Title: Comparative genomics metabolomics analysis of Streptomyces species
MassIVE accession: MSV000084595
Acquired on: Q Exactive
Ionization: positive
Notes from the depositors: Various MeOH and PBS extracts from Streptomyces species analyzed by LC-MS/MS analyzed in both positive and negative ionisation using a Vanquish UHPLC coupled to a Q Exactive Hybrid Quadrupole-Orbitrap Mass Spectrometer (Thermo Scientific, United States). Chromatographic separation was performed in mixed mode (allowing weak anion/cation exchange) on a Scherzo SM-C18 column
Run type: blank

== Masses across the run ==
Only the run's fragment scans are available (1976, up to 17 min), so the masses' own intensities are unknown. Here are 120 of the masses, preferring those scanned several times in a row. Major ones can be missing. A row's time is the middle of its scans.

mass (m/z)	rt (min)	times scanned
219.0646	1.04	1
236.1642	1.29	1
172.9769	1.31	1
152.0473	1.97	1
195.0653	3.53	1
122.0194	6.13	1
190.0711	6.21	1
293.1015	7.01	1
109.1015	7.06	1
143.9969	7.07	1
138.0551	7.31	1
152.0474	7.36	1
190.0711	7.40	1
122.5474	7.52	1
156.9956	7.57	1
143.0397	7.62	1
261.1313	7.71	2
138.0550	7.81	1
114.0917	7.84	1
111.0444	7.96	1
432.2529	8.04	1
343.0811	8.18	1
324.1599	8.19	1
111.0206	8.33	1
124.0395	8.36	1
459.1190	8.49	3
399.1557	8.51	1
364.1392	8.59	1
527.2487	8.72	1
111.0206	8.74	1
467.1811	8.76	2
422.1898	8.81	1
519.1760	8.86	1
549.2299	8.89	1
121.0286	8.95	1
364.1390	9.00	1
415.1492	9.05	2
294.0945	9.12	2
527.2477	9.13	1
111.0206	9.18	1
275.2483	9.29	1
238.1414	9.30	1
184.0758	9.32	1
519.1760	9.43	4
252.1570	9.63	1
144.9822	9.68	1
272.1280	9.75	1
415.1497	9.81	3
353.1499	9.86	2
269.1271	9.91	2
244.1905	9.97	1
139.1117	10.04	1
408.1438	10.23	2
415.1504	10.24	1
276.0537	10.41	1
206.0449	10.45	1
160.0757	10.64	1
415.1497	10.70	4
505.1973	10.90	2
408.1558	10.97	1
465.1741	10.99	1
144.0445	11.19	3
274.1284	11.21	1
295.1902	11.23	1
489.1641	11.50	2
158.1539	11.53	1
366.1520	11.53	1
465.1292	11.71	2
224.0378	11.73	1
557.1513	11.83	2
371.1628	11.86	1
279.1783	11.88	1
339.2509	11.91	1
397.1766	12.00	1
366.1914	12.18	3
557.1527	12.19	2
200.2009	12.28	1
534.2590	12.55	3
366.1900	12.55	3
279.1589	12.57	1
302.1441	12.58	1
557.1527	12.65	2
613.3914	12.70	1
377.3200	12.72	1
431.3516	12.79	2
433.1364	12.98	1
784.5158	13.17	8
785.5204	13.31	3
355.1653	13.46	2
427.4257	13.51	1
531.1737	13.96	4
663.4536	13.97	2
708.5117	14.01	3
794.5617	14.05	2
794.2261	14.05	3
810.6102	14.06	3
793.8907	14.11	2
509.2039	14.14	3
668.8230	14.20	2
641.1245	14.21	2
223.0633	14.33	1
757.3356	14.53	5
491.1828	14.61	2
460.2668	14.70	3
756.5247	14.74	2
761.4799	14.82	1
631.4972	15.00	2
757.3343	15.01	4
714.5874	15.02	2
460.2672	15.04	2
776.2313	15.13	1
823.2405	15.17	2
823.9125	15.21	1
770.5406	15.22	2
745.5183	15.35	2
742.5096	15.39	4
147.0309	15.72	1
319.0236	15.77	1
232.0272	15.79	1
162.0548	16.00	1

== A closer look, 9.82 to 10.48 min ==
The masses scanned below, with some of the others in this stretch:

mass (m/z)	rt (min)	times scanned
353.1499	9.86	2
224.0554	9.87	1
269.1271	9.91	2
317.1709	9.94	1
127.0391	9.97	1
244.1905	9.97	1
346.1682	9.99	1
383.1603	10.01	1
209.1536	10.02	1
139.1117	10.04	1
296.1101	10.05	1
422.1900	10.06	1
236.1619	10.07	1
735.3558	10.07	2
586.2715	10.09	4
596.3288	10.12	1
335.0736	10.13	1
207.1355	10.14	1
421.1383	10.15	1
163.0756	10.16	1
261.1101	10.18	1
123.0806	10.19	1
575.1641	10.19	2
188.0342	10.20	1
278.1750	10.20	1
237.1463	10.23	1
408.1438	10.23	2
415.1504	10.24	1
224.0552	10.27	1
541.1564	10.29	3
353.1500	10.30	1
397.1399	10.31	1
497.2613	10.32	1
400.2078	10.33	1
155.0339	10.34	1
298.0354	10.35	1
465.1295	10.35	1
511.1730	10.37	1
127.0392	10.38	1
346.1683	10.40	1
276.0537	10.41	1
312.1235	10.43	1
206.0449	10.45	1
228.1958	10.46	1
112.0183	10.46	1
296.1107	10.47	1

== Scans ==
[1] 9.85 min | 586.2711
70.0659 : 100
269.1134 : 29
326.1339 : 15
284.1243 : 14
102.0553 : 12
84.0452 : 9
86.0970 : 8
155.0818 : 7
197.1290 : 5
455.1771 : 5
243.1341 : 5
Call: Likely formula C25H39N5O11 ([M+H]+, ion C25H40N5O11+). (p = 0.97).
Assigned peaks: m/z 455.1771 C19H27N4O9+; m/z 284.1243 C12H18N3O5+; m/z 269.1134 C12H17N2O5+; m/z 243.1341 C11H19N2O4+; m/z 197.1290 C10H17N2O2+; m/z 155.0818 C7H11N2O2+; m/z 102.0553 C4H8NO2+; m/z 86.0970 C5H12N+; m/z 84.0452 C4H6NO+; m/z 70.0659 C4H8N+

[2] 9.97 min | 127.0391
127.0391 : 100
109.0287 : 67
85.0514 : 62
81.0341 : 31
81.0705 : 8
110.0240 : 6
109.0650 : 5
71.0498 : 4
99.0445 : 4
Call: Ion formula C6H7O3+; adduct and structure open. (p = 1.00). Likely class: Phenols.
Assigned peaks: m/z 127.0391 C6H7O3+ precursor; m/z 109.0287 C6H5O2+ (loss of H2O); m/z 99.0445 C5H7O2+ (loss of CO); m/z 81.0341 C5H5O+ (loss of CH2O2); m/z 71.0498 C4H7O+ (loss of C2O2)

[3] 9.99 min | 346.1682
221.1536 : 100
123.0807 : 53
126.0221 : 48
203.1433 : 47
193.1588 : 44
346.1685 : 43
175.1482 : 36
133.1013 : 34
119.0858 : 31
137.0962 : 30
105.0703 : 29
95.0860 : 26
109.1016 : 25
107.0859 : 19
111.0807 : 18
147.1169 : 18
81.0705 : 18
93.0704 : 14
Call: Likely formula C16H27NO5S ([M+H]+, ion C16H28NO5S+). (p = 0.71).
Assigned peaks: m/z 346.1685 C16H28NO5S+ precursor; m/z 221.1536 C14H21O2+; m/z 203.1433 C14H19O+; m/z 193.1588 C13H21O+; m/z 175.1482 C13H19+; m/z 147.1169 C11H15+; m/z 137.0962 C9H13O+; m/z 133.1013 C10H13+; m/z 126.0221 C2H8NO3S+; m/z 123.0807 C8H11O+; m/z 119.0858 C9H11+; m/z 111.0807 C7H11O+; m/z 109.1016 C8H13+; m/z 107.0859 C8H11+; m/z 105.0703 C8H9+; m/z 95.0860 C7H11+; m/z 93.0704 C7H9+; m/z 81.0705 C6H9+

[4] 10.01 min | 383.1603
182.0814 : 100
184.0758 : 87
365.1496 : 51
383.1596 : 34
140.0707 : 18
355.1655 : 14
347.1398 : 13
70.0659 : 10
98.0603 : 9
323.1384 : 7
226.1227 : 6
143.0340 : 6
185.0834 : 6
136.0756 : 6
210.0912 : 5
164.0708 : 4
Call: Ion C21H23N2O5+; neutral C21H22N2O5, RDBE 12; structure open.
Assigned peaks: m/z 383.1596 C21H23N2O5+ precursor; m/z 365.1496 C21H21N2O4+ (loss of H2O); m/z 355.1655 C20H23N2O4+ (loss of CO); m/z 347.1398 C21H19N2O3+ (loss of 2 H2O); m/z 226.1227 C15H16NO+; m/z 210.0912 C14H12NO+; m/z 184.0758 C12H10NO+; m/z 182.0814 C9H12NO3+; m/z 164.0708 C9H10NO2+; m/z 143.0340 C6H7O4+; m/z 140.0707 C7H10NO2+; m/z 136.0756 C8H10NO+; m/z 98.0603 C5H8NO+; m/z 70.0659 C4H8N+

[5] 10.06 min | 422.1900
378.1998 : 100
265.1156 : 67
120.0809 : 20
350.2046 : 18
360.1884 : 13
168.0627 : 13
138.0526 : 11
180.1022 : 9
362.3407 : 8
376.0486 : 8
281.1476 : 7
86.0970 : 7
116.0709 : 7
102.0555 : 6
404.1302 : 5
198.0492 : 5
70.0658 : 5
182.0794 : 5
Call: Low-mass fragments fit 120.0809 C8H10N+, 116.0709 C5H10NO2+, 102.0555 C4H8NO2+, 86.0970 C5H12N+. Often a marker: 120.0809 (phenylalanine immonium); isomers are possible.

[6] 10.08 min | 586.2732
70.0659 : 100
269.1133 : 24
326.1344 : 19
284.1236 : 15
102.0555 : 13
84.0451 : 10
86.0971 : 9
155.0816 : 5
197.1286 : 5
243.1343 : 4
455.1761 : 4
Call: Likely formula C25H39N5O11 ([M+H]+, ion C25H40N5O11+). (p = 0.97).
Assigned peaks: m/z 326.1344 C14H20N3O6+; m/z 269.1133 C12H17N2O5+; m/z 243.1343 C11H19N2O4+; m/z 197.1286 C10H17N2O2+; m/z 155.0816 C7H11N2O2+; m/z 102.0555 C4H8NO2+; m/z 86.0971 C5H12N+; m/z 84.0451 C4H6NO+; m/z 70.0659 C4H8N+

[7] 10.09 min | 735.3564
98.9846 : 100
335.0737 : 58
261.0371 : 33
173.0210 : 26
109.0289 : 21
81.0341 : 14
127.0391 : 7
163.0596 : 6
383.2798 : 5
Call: Ion formula probably C31H60O17P+. (p = 0.81).
Assigned peaks: m/z 383.2798 C22H39O5+; m/z 335.0737 C9H20O11P+; m/z 261.0371 C6H14O9P+; m/z 173.0210 C3H10O6P+; m/z 163.0596 C6H11O5+; m/z 127.0391 C6H7O3+; m/z 109.0289 C6H5O2+; m/z 98.9846 H4O4P+; m/z 81.0341 C5H5O+

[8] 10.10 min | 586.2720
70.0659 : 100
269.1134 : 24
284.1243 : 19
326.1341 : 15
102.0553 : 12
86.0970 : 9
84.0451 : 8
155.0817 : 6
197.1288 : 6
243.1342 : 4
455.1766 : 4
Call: Likely formula C25H39N5O11 ([M+H]+, ion C25H40N5O11+). (p = 0.97).
Assigned peaks: m/z 284.1243 C12H18N3O5+; m/z 269.1134 C12H17N2O5+; m/z 243.1342 C11H19N2O4+; m/z 197.1288 C10H17N2O2+; m/z 155.0817 C7H11N2O2+; m/z 102.0553 C4H8NO2+; m/z 86.0970 C5H12N+; m/z 84.0451 C4H6NO+; m/z 70.0659 C4H8N+

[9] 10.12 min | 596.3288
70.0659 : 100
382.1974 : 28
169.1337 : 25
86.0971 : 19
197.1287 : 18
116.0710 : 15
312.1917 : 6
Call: Likely formula C28H45N5O9 ([M+H]+, ion C28H46N5O9+). (p = 0.99).
Assigned peaks: m/z 382.1974 C18H28N3O6+; m/z 312.1917 C15H26N3O4+; m/z 197.1287 C10H17N2O2+; m/z 169.1337 C9H17N2O+; m/z 116.0710 C5H10NO2+; m/z 86.0971 C5H12N+; m/z 70.0659 C4H8N+

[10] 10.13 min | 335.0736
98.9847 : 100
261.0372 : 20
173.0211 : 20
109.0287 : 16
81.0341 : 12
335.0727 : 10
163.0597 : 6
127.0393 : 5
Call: Likely formula C9H19O11P ([M+H]+, ion C9H20O11P+). (p = 1.00). Likely class: Glycerophospholipids.
Assigned peaks: m/z 335.0727 C9H20O11P+ precursor; m/z 261.0372 C6H14O9P+ (loss of C3H6O2); m/z 173.0211 C3H10O6P+; m/z 163.0597 C6H11O5+; m/z 127.0393 C6H7O3+; m/z 109.0287 C6H5O2+; m/z 98.9847 H4O4P+; m/z 81.0341 C5H5O+
Ranked candidates for C9H19O11P [M+H]+: Glycerylphosphoinositol, O=P(O)(OCC(O)CO)OC1C(O)C(O)C(O)C(O)C1O, p=38%; O=P(O)(OCC(O)CO)OC1OC(CO)C(O)C(O)C1O, p=4%; O=P(O)(OC(CO)CO)OC1C(O)C(O)C(O)C(O)C1O (in silico), p=3%; none of these, p=55%

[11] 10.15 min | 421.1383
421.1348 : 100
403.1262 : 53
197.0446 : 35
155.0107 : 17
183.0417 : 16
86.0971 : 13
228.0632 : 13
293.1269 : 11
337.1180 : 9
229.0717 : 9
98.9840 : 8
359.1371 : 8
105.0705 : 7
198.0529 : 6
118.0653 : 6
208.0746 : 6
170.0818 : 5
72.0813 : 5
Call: Low-mass fragments fit 170.0818 C8H12NO3+, 118.0653 C8H8N+, 105.0705 C8H9+, 86.0971 C5H12N+, 72.0813 C4H10N+. Often a marker: 86.0971 (leucine or isoleucine immonium); isomers are possible. Formula candidates: C21H22N2NaO6+, score 0.16; C16H26N2O9P+, score 0.08.

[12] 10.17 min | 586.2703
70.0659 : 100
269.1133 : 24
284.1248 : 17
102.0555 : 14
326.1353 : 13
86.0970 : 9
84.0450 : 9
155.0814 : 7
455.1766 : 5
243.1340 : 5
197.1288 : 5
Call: Likely formula C25H39N5O11 ([M+H]+, ion C25H40N5O11+). (p = 0.97).
Assigned peaks: m/z 326.1353 C14H20N3O6+; m/z 284.1248 C12H18N3O5+; m/z 269.1133 C12H17N2O5+; m/z 243.1340 C11H19N2O4+; m/z 197.1288 C10H17N2O2+; m/z 155.0814 C7H11N2O2+; m/z 102.0555 C4H8NO2+; m/z 86.0970 C5H12N+; m/z 84.0450 C4H6NO+; m/z 70.0659 C4H8N+

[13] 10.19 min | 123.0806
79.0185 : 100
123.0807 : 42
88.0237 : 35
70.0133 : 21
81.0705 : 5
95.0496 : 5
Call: Likely formula C8H10O ([M+H]+, ion C8H11O+). (p = 0.96).
Assigned peaks: m/z 123.0807 C8H11O+ precursor; m/z 95.0496 C6H7O+ (loss of C2H4); m/z 81.0705 C6H9+ (loss of C2H2O); m/z 79.0185 C5H3O+ (loss of C3H8)

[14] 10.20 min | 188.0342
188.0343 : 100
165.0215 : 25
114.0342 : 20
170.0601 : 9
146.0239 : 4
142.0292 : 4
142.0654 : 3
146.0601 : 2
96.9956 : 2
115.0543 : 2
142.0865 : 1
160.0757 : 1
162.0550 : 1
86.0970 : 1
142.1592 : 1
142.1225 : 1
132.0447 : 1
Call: Losses from the precursor: C2H2O to 146.0239, CH2O2 to 142.0292, C2H2O3 to 114.0342.

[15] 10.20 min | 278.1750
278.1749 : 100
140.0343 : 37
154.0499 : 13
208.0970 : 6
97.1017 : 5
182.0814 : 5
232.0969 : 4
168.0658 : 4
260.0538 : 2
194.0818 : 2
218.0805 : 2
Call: Tentative: 2-hydroxy-6,6a,8,10-tetramethyl-6,7,8,9,10,10a-hexahydroisochromeno[4,3-c]pyridin-1-one (C16H23NO3, [M+H]+), On1ccc2c(c1=O)C1C(C)CC(C)CC1(C)C(C)O2, or a close isomer.
Assigned peaks: m/z 278.1749 C16H24NO3+ precursor; m/z 208.0970 C11H14NO3+ (loss of C5H10); m/z 194.0818 C10H12NO3+ (loss of C6H12); m/z 182.0814 C9H12NO3+ (loss of C7H12); m/z 168.0658 C8H10NO3+; m/z 154.0499 C7H8NO3+; m/z 140.0343 C6H6NO3+

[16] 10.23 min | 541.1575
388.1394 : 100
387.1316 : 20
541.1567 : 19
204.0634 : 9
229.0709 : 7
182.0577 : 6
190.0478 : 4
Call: Formula candidates: C28H26N2NaO8+, score 0.19.

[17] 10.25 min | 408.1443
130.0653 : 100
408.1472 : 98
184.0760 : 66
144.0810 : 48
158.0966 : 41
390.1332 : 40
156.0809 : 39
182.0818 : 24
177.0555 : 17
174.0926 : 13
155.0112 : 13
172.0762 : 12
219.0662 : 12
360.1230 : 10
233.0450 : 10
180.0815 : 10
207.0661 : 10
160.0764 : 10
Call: The ion is best explained as C23H22NO6+.
Assigned peaks: m/z 408.1472 C23H22NO6+ precursor; m/z 360.1230 C22H18NO4+ (loss of CH4O2); m/z 233.0450 C12H9O5+; m/z 219.0662 C12H11O4+; m/z 207.0661 C11H11O4+; m/z 184.0760 C12H10NO+; m/z 182.0818 C9H12NO3+; m/z 180.0815 C13H10N+; m/z 177.0555 C10H9O3+; m/z 174.0926 C11H12NO+; m/z 172.0762 C11H10NO+; m/z 160.0764 C10H10NO+; m/z 158.0966 C11H12N+; m/z 156.0809 C11H10N+; m/z 144.0810 C10H10N+; m/z 130.0653 C9H8N+

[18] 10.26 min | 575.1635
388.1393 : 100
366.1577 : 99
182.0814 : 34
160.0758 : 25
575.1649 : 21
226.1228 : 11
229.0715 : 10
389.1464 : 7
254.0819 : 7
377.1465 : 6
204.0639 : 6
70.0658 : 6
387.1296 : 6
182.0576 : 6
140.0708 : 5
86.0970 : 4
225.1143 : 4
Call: Low-mass fragments fit 160.0758 C10H10NO+, 140.0708 C7H10NO2+, 70.0658 C4H8N+. Formula candidates: C28H28N2NaO10+, score 0.19.

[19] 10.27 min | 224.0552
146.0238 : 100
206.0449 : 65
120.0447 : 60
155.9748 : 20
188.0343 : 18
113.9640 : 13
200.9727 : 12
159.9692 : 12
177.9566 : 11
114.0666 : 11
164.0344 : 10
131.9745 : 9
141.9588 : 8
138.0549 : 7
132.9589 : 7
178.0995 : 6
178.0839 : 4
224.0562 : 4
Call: Likely formula C10H9NO5 ([M+H]+, ion C10H10NO5+). (p = 0.99).
Assigned peaks: m/z 224.0562 C10H10NO5+ precursor; m/z 206.0449 C10H8NO4+ (loss of H2O); m/z 188.0343 C10H6NO3+ (loss of 2 H2O); m/z 164.0344 C8H6NO3+ (loss of C2H4O2); m/z 138.0549 C7H8NO2+ (loss of C3H2O3); m/z 120.0447 C7H6NO+
Ranked candidates for C10H9NO5 [M+H]+: 2-(2-carboxyacetamido)benzoic acid, O=C(O)CC(=O)Nc1ccccc1C(=O)O, p=45%; none of these, p=55%

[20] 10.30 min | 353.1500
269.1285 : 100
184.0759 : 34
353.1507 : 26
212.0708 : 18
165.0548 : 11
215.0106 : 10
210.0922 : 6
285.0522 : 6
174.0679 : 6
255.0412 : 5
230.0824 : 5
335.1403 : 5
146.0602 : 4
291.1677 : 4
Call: Formula candidates: C20H21N2O4+, score 0.66. If right, neutral C20H20N2O4, [M+H]+. Under C20H21N2O4+: assigned product ions: 335.1403 C20H19N2O3+, 269.1285 C16H17N2O2+, 255.0412 C13H7N2O4+, 230.0824 C13H12NO3+, 212.0708 C13H10NO2+, 210.0922 C14H12NO+, 184.0759 C12H10NO+, 165.0548 C9H9O3+, 146.0602 C9H8NO+.

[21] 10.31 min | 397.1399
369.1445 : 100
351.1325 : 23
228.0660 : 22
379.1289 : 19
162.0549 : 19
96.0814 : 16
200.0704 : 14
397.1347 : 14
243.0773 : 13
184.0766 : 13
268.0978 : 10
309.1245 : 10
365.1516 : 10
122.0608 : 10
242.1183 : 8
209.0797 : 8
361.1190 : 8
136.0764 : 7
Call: Ion formula C21H21N2O6+; adduct and structure open. (p = 0.98).
Assigned peaks: m/z 379.1289 C21H19N2O5+ (loss of H2O); m/z 369.1445 C20H21N2O5+ (loss of CO); m/z 361.1190 C21H17N2O4+ (loss of 2 H2O); m/z 309.1245 C18H17N2O3+ (loss of C3H4O3); m/z 268.0978 C16H14NO3+; m/z 243.0773 C13H11N2O3+; m/z 242.1183 C15H16NO2+; m/z 228.0660 C13H10NO3+; m/z 200.0704 C12H10NO2+; m/z 184.0766 C12H10NO+; m/z 162.0549 C9H8NO2+; m/z 136.0764 C8H10NO+; m/z 122.0608 C7H8NO+; m/z 96.0814 C6H10N+

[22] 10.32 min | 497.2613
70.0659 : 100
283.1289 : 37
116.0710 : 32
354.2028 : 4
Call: Low-mass fragments fit 116.0710 C5H10NO2+, 70.0659 C4H8N+. Often a marker: 70.0659 (proline immonium); isomers are possible.

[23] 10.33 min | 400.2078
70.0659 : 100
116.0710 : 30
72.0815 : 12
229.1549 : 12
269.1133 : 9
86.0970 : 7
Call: Likely formula C18H29N3O7 ([M+H]+, ion C18H30N3O7+). (p = 0.96).
Assigned peaks: m/z 269.1133 C12H17N2O5+; m/z 229.1549 C11H21N2O3+; m/z 116.0710 C5H10NO2+; m/z 86.0970 C5H12N+; m/z 72.0815 C4H10N+; m/z 70.0659 C4H8N+

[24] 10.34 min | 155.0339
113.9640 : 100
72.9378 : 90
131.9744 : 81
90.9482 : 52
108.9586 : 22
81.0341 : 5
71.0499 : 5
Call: Ion formula C7H7O4+; adduct and structure open. This scan alone may not settle the call. Some main peaks are unassigned, so the spectrum may be mixed.

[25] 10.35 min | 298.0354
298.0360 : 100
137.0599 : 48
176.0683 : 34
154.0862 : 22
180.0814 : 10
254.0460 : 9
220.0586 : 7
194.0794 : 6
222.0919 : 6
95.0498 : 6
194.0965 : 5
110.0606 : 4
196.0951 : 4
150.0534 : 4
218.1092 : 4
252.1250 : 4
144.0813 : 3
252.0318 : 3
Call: Ion formula probably C10H13NNaO6S+. (p = 0.66).
Assigned peaks: m/z 298.0360 C10H13NNaO6S+ precursor; m/z 254.0460 C9H13NNaO4S+ (loss of CO2); m/z 252.0318 C9H11NNaO4S+ (loss of CH2O2); m/z 220.0586 C9H11NNaO4+ (loss of CH2O2S); m/z 194.0794 C8H13NNaO3+; m/z 176.0683 C8H11NNaO2+; m/z 154.0862 C8H12NO2+; m/z 150.0534 C6H9NNaO2+; m/z 144.0813 C10H10N+; m/z 137.0599 C8H9O2+; m/z 110.0606 C6H8NO+; m/z 95.0498 C6H7O+
Ranked candidates for C10H13NO6S [M+Na]+: 2-[(2,5-dimethoxyphenyl)sulfonylamino]acetic acid, COc1ccc(OC)c(S(=O)(=O)NCC(=O)O)c1, p=7%; COc1ccc(S(=O)(=O)N(C)CC(=O)O)cc1O (in silico), p=3%; none of these, p=90%

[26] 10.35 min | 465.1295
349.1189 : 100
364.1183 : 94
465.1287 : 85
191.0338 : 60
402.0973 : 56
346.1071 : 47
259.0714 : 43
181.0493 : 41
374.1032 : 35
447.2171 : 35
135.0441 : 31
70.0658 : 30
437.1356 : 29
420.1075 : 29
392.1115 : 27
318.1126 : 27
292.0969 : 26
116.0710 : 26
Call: Losses from the precursor: CO to 437.1356. Low-mass fragments fit 116.0710 C5H10NO2+, 70.0658 C4H8N+. Often a marker: 70.0658 (proline immonium); isomers are possible.

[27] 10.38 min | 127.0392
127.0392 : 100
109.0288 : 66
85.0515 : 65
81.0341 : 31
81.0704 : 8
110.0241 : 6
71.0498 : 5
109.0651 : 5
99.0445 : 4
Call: Ion formula C6H7O3+; adduct and structure open. (p = 1.00). Likely class: Phenols.
Assigned peaks: m/z 127.0392 C6H7O3+ precursor; m/z 109.0288 C6H5O2+ (loss of H2O); m/z 99.0445 C5H7O2+ (loss of CO); m/z 81.0341 C5H5O+ (loss of CH2O2); m/z 71.0498 C4H7O+ (loss of C2O2)

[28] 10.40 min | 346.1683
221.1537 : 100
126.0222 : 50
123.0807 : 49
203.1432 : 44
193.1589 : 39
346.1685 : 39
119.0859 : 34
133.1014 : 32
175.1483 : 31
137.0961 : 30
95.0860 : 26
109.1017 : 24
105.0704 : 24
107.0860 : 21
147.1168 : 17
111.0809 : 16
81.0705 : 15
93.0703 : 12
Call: Likely formula C16H27NO5S ([M+H]+, ion C16H28NO5S+). (p = 0.71).
Assigned peaks: m/z 346.1685 C16H28NO5S+ precursor; m/z 221.1537 C14H21O2+; m/z 203.1432 C14H19O+; m/z 193.1589 C13H21O+; m/z 175.1483 C13H19+; m/z 147.1168 C11H15+; m/z 137.0961 C9H13O+; m/z 133.1014 C10H13+; m/z 126.0222 C2H8NO3S+; m/z 123.0807 C8H11O+; m/z 119.0859 C9H11+; m/z 111.0809 C7H11O+; m/z 109.1017 C8H13+; m/z 107.0860 C8H11+; m/z 105.0704 C8H9+; m/z 95.0860 C7H11+; m/z 93.0703 C7H9+; m/z 81.0705 C6H9+

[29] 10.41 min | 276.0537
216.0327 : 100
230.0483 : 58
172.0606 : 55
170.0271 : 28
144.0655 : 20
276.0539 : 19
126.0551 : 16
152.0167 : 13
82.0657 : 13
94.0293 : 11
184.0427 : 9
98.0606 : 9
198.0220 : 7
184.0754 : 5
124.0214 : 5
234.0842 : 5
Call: Likely formula C10H13NO6S ([M+H]+, ion C10H14NO6S+). (p = 0.84).
Assigned peaks: m/z 276.0539 C10H14NO6S+ precursor; m/z 230.0483 C9H12NO4S+ (loss of CH2O2); m/z 216.0327 C8H10NO4S+ (loss of C2H4O2); m/z 198.0220 C8H8NO3S+ (loss of C2H6O3); m/z 184.0427 C8H10NO2S+ (loss of C2H4O4); m/z 172.0606 C7H10NO4+; m/z 170.0271 C7H8NO2S+; m/z 152.0167 C7H6NOS+; m/z 144.0655 C6H10NO3+; m/z 126.0551 C6H8NO2+; m/z 124.0214 C6H6NS+; m/z 98.0606 C5H8NO+; m/z 94.0293 C5H4NO+; m/z 82.0657 C5H8N+

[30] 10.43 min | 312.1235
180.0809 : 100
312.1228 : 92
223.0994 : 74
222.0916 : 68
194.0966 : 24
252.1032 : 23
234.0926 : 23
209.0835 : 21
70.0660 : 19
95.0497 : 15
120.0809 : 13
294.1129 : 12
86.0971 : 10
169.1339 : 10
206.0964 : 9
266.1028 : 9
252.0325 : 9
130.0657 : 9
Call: Ion formula C18H18NO4+; adduct and structure open. (p = 1.00).
Assigned peaks: m/z 312.1228 C18H18NO4+ precursor; m/z 294.1129 C18H16NO3+ (loss of H2O); m/z 252.1032 C16H14NO2+ (loss of C2H4O2); m/z 234.0926 C16H12NO+ (loss of C2H6O3); m/z 223.0994 C15H13NO+•; m/z 222.0916 C15H12NO+ (loss of C3H6O3); m/z 209.0835 C14H11NO+•; m/z 206.0964 C15H12N+; m/z 194.0966 C14H12N+; m/z 180.0809 C13H10N+; m/z 130.0657 C9H8N+; m/z 120.0809 C8H10N+; m/z 95.0497 C6H7O+; m/z 70.0660 C4H8N+

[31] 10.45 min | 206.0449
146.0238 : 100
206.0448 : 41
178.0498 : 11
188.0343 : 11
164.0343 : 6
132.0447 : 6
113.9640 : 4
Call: Ion formula C10H8NO4+; adduct and structure open. (p = 1.00).
Assigned peaks: m/z 206.0448 C10H8NO4+ precursor; m/z 188.0343 C10H6NO3+ (loss of H2O); m/z 178.0498 C9H8NO3+ (loss of CO); m/z 164.0343 C8H6NO3+ (loss of C2H2O); m/z 132.0447 C8H6NO+ (loss of C2H2O3)
Ranked candidates for C10H9NO5 [M+H-H2O]+: 2-(2-carboxyacetamido)benzoic acid, O=C(O)CC(=O)Nc1ccccc1C(=O)O, p=43%; none of these, p=57%

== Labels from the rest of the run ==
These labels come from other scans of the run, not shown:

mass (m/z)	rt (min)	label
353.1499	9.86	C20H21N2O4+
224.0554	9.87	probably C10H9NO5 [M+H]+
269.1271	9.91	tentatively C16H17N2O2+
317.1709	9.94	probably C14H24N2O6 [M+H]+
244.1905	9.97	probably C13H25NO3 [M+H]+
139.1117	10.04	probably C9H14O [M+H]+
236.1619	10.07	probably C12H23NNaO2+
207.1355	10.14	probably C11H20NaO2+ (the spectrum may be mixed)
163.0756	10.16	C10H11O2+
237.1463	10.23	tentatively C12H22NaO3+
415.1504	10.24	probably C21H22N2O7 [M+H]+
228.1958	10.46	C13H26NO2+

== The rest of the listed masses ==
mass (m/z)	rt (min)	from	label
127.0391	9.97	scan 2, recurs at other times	C6H7O3+ (perhaps background, or a peak's tail)
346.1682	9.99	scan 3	probably C16H27NO5S [M+H]+
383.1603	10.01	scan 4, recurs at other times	C21H23N2O5+ (perhaps background, or a peak's tail)
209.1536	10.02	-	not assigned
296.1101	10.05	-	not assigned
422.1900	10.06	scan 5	not assigned
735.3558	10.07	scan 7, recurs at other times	tentatively C31H60O17P+ (perhaps background, or a peak's tail)
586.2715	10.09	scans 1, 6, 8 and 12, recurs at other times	probably C25H39N5O11 [M+H]+ (perhaps background, or a peak's tail)
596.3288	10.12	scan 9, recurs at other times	probably C28H45N5O9 [M+H]+ (perhaps background, or a peak's tail)
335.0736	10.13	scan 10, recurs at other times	probably C9H19O11P [M+H]+ (perhaps background, or a peak's tail)
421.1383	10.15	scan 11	not assigned
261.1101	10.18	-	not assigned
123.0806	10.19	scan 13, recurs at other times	probably C8H10O [M+H]+ (perhaps background, or a peak's tail)
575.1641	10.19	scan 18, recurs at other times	not assigned (perhaps background, or a peak's tail)
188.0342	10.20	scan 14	not assigned
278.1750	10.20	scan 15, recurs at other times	tentatively 2-hydroxy-6,6a,8,10-tetramethyl-6,7,8,9,10,10a-hexahydroisochromeno[4,3-c]pyridin-1-one or an isomer, C16H23NO3 [M+H]+ (perhaps background, or a peak's tail)
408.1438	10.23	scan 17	C23H22NO6+
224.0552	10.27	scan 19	probably C10H9NO5 [M+H]+
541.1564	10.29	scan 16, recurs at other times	not assigned (perhaps background, or a peak's tail)
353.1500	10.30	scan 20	not assigned
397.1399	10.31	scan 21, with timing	probably [M+H-H2O]+ of the molecule that gives 415.1504 (C21H22N2O7)
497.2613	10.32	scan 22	not assigned
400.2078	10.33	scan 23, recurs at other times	probably C18H29N3O7 [M+H]+ (perhaps background, or a peak's tail)
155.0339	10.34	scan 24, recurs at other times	probably C7H7O4+ (the spectrum may be mixed) (perhaps background, or a peak's tail)
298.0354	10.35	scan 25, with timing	probably [M+Na]+ of the molecule that gives 276.0537 (C10H13NO6S)
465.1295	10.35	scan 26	not assigned
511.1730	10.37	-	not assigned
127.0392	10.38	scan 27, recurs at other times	C6H7O3+ (perhaps background, or a peak's tail)
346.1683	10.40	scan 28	probably C16H27NO5S [M+H]+
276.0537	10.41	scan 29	probably C10H13NO6S [M+H]+
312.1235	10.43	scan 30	C18H18NO4+
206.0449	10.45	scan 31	C10H8NO4+
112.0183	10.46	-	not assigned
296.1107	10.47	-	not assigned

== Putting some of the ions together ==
- At 10.24 min, 2 masses probably come from one molecule, C21H22N2O7: 415.1504 [M+H]+ and 397.1399 [M+H-H2O]+.
- At 10.41 min, 2 masses probably come from one molecule, C10H13NO6S: 276.0537 [M+H]+ and 298.0354 [M+Na]+.